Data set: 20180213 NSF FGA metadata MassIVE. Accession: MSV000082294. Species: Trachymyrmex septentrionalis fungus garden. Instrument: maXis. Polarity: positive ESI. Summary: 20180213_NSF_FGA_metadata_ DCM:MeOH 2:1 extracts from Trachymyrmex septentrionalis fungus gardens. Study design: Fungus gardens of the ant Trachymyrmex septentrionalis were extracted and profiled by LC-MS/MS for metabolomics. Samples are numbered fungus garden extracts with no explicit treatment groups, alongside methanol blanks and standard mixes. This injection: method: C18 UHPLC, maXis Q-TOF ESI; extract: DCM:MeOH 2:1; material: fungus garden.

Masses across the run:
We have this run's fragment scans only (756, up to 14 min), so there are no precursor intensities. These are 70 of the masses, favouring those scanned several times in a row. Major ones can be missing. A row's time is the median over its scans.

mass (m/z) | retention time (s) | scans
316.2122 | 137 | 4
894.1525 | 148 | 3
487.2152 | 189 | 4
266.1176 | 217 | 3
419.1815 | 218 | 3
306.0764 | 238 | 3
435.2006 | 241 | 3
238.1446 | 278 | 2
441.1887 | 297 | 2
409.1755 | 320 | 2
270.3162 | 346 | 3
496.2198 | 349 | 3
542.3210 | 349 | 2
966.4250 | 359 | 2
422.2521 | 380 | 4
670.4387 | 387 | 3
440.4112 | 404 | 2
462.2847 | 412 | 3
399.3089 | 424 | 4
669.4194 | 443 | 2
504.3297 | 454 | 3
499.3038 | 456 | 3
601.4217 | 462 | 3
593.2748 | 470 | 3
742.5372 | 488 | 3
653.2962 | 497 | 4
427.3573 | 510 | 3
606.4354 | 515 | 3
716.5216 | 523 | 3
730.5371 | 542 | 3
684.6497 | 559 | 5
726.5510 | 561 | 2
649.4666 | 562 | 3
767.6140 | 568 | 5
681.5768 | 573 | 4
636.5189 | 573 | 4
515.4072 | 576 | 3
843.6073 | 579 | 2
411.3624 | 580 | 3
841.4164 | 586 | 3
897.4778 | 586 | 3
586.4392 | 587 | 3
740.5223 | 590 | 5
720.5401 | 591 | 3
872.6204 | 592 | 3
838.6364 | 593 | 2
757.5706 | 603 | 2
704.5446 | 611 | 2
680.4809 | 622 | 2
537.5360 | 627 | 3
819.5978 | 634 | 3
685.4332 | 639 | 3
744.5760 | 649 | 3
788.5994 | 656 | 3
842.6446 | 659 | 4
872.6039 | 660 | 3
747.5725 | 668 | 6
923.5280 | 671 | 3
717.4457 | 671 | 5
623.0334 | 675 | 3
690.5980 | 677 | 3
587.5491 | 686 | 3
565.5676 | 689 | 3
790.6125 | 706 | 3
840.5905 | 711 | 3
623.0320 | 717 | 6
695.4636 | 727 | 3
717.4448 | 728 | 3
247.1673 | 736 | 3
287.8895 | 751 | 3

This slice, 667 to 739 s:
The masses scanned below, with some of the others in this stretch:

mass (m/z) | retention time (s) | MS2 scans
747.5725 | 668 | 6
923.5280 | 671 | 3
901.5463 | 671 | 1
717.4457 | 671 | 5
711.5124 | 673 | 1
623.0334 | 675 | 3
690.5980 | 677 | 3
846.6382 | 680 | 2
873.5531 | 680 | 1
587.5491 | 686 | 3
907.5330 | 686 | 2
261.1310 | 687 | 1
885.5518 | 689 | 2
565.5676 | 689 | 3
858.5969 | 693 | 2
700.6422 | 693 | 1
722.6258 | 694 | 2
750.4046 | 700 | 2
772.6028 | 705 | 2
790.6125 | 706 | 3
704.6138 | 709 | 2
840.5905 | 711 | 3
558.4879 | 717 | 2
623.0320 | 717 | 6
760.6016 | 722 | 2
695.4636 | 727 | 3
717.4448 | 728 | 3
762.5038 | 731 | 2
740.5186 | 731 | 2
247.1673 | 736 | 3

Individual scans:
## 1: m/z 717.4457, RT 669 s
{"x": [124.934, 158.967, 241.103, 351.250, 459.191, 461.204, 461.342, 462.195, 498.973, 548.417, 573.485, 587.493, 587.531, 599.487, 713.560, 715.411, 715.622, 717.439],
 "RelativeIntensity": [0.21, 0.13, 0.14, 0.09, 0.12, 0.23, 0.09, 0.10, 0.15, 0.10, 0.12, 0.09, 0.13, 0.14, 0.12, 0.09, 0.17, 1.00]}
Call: Tentative composition C39H67NaO8P+.

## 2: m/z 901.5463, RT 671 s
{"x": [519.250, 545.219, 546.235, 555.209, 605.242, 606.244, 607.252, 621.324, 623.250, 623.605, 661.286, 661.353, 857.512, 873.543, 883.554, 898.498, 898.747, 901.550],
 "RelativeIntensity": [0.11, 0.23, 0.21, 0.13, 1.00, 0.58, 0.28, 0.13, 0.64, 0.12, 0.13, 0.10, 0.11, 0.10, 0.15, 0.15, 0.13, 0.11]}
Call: Tentative composition C55H73N4O7+. Class: Tetrapyrroles and derivatives.
Peak assignments:
m/z 545.219 C33H29N4O4+
m/z 546.235 C34H32N3O4+
m/z 555.209 C32H31N2O7+
m/z 605.242 C35H33N4O6+
m/z 606.244 C37H36NO7+
m/z 607.252 C35H35N4O6+
m/z 623.250 C35H35N4O7+
m/z 661.286 C40H41N2O7+
m/z 901.550 C55H73N4O7+ precursor
Possible structures for C55H72N4O7 [M+H]+ (probability):
C=Cc1c(C)c2cc3nc(c4c5[nH]c(cc6nc(cc1[nH]2)C(C=O)=C6CC)c(C)c5C(=O)C4(O)C(=O)OC)C(CCC(=O)OCC=C(C)CCCC(C)CCCC(C)CCCC(C)C)C3C, p=15%
C=CC1=C(C)C2=NC1=CC1=NC(=C(CC)C1=CO)C=c1[nH]c3c(c1C)C(=O)C(O)(C(=O)OC)C=3C1=NC(=C2)C(C)C1CCC(=O)OCC=C(C)CCCC(C)CCCC(C)CCCC(C)C, p=5%
other, p=80%

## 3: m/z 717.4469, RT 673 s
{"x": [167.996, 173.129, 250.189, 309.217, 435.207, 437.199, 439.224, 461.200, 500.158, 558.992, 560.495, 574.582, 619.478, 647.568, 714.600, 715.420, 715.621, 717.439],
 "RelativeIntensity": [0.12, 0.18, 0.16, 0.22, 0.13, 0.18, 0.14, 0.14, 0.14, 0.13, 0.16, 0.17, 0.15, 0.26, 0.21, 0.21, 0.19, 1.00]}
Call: Tentative composition C39H67NaO8P+.

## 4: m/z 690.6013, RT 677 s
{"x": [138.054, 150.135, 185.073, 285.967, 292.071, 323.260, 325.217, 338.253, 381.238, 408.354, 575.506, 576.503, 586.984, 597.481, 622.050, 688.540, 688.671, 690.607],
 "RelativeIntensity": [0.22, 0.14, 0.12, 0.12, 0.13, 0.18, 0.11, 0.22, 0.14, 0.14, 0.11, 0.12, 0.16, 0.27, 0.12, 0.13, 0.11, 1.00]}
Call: Tentative composition C43H80NO5+.

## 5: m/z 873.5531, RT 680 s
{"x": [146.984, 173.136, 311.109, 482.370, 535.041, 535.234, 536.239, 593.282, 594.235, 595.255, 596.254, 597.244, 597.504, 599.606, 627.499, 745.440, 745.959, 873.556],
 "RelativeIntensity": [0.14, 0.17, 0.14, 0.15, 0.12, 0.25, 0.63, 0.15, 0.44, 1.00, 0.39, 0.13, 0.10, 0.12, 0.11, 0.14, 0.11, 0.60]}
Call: Tentative composition C54H73N4O6+. Class: Tetrapyrroles and derivatives.
Peak assignments:
m/z 535.234 C32H31N4O4+
m/z 536.239 C34H34NO5+
m/z 595.255 C34H35N4O6+
m/z 873.556 C54H73N4O6+ precursor
Possible structures for C54H72N4O6 [M+H]+ (probability):
CCC1=C(C)c2cc3[nH]c(cc4nc(c5c6[nH]c(cc1n2)c(C)c6C(=O)C5C(=O)OC)C(CCC(=O)OCC=C(C)CCCC(C)CCCC(C)CCCC(C)C)C4C)c(C)c3C=O, p=20%
CCC1=C(C)c2cc3[nH]c(cc4nc(c5c6[nH]c(cc1n2)c(C)c6C(O)=C5C(=O)OC)C(CCC(=O)OCC=C(C)CCCC(C)CCCC(C)CCCC(C)C)C4C)c(C)c3C=O, p=6%
CCC1=C(C)c2cc3nc(cc4[nH]c(c5c6[nH]c(cc1n2)c(C)c6C(O)=C5C(=O)OC)C(CCC(=O)OCC=C(C)CCCC(C)CCCC(C)CCCC(C)C)C4C)C(C)=C3C=O, p=4%
other, p=70%

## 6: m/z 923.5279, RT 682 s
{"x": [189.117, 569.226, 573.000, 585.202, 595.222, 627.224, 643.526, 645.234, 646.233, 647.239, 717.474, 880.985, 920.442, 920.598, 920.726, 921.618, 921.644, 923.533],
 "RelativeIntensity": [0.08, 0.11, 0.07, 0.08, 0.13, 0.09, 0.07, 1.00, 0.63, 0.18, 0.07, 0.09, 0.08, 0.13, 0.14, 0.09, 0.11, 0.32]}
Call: Tentative composition C55H72N4NaO7+.

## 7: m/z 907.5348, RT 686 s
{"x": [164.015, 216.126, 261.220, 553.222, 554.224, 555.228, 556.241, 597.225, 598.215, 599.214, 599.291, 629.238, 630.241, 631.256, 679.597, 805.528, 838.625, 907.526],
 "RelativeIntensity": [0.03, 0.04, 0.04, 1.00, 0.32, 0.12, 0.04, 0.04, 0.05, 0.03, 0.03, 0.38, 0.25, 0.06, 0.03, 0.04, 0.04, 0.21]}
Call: Ion C55H72N4NaO6+, likely [M+Na]+ of C55H72N4O6; structure open. This ion alone may not settle the call.
Peak assignments:
m/z 598.215 C36H33NNaO6+
m/z 907.526 C55H72N4NaO6+ precursor

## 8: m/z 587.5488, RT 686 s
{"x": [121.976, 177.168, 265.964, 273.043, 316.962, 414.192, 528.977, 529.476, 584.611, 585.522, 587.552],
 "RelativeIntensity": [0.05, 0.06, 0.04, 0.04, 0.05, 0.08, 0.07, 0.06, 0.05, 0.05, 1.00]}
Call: Composition C36H72N2NaO2+; not identified further. This ion alone may not settle the call.

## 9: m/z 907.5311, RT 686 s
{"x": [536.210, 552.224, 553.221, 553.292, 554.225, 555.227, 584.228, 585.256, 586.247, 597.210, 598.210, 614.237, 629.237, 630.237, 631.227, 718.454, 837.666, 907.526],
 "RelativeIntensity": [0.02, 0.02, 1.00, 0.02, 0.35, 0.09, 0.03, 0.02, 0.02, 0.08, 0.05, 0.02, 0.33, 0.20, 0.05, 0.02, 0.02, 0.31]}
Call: Tentative composition C55H72N4NaO6+.
Peak assignments:
m/z 597.210 C34H30N4NaO5+
m/z 907.526 C55H72N4NaO6+ precursor
Possible structures for C55H72N4O6 [M+Na]+ (probability):
Pheophytin-b, C=Cc1c(C)c2cc3nc(c4c5[nH]c(cc6nc(cc1[nH]2)C(C=O)=C6CC)c(C)c5C(=O)C4C(=O)OC)C(CCC(=O)OCC=C(C)CCCC(C)CCCC(C)CCCC(C)C)C3C, p=12%
other, p=88%

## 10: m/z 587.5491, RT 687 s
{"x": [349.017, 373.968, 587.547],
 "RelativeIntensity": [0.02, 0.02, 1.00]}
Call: Composition C36H72N2NaO2+; not identified further. This ion alone may not settle the call.

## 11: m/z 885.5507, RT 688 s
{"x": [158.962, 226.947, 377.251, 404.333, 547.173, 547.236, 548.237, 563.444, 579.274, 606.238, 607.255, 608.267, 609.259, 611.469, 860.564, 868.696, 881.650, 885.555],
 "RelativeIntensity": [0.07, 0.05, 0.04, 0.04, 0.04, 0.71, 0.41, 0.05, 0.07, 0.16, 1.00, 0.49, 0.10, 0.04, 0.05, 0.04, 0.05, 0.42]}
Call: Appears at about the same time as scan 7, and the two masses fit one molecule, C55H72N4O6, as [M+Na]+ there and [M+H]+ here. The ion is then C55H73N4O6+.
Peak assignments:
m/z 547.236 C33H31N4O4+
m/z 548.237 C35H34NO5+
m/z 579.274 C37H39O6+
m/z 607.255 C35H35N4O6+
m/z 885.555 C55H73N4O6+ precursor

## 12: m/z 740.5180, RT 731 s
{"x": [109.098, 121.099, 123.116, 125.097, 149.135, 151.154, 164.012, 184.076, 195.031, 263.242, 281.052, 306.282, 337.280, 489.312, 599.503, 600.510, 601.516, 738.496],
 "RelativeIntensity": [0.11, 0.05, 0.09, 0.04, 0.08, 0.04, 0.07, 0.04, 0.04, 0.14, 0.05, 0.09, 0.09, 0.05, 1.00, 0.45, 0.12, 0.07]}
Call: Lipid: PE 36:4 (C41H74NO8P, [M+H]+).
Peak assignments:
m/z 123.116 C9H15+
m/z 599.503 C39H67O4+
m/z 600.510 C35H71NO4P+

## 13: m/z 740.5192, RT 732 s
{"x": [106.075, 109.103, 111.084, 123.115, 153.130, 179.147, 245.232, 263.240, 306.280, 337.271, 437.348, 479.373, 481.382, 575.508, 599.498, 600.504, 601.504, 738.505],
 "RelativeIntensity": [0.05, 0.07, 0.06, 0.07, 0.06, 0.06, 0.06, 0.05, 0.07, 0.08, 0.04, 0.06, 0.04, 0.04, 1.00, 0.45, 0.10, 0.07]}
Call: phosphatidylethanolamine; PE 36:4; C41H74NO8P; [M+H]+.
Peak assignments:
m/z 306.280 C20H36NO+
m/z 337.271 C21H37O3+
m/z 479.373 C29H51O5+
m/z 481.382 C29H54O3P+
m/z 599.498 C39H67O4+

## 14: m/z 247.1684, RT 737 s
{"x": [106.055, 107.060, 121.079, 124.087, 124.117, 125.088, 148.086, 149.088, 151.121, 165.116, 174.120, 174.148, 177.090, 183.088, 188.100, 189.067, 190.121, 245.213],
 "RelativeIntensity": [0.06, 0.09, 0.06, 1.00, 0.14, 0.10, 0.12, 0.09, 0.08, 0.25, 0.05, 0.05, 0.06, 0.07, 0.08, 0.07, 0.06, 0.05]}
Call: Composition C16H23O2+; not identified further.
Peak assignments:
m/z 177.090 C11H13O2+

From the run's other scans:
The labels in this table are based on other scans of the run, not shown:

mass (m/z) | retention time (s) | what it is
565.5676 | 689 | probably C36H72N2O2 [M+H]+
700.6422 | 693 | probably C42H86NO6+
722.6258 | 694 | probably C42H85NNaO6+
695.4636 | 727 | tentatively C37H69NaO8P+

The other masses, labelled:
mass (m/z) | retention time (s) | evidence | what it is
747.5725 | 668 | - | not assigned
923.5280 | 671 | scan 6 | tentatively C55H72N4NaO7+
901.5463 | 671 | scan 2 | tentatively C55H73N4O7+
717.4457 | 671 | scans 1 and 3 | tentatively C39H67NaO8P+
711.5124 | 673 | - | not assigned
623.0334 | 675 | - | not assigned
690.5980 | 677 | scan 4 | tentatively C43H80NO5+
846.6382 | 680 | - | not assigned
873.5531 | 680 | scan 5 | tentatively C54H73N4O6+
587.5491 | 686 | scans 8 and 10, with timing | probably [M+Na]+ of the molecule that gives 565.5676 (C36H72N2O2)
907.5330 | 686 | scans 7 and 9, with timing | probably [M+Na]+ of the molecule that gives 885.5518 (C55H72N4O6)
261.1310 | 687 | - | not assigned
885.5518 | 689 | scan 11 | probably C55H72N4O6 [M+H]+
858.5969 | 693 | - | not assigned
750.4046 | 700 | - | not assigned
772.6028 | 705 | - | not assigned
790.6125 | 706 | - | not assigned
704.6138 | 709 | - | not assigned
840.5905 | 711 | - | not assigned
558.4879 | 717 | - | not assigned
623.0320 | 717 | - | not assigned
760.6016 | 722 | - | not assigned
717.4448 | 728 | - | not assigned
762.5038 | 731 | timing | probably [M+Na]+ of the molecule that gives 740.5186 (PE 36:4)
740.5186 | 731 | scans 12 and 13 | PE 36:4, C41H74NO8P [M+H]+
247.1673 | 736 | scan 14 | C16H23O2+

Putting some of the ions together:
- At 689 s, 2 masses probably come from one molecule, C55H72N4O6: 885.5518 [M+H]+ and 907.5330 [M+Na]+.
- At 689 s, 2 masses probably come from one molecule, C36H72N2O2: 565.5676 [M+H]+ and 587.5491 [M+Na]+.
- At 731 s, 2 masses probably come from one molecule, PE 36:4 (C41H74NO8P): 740.5186 [M+H]+ and 762.5038 [M+Na]+.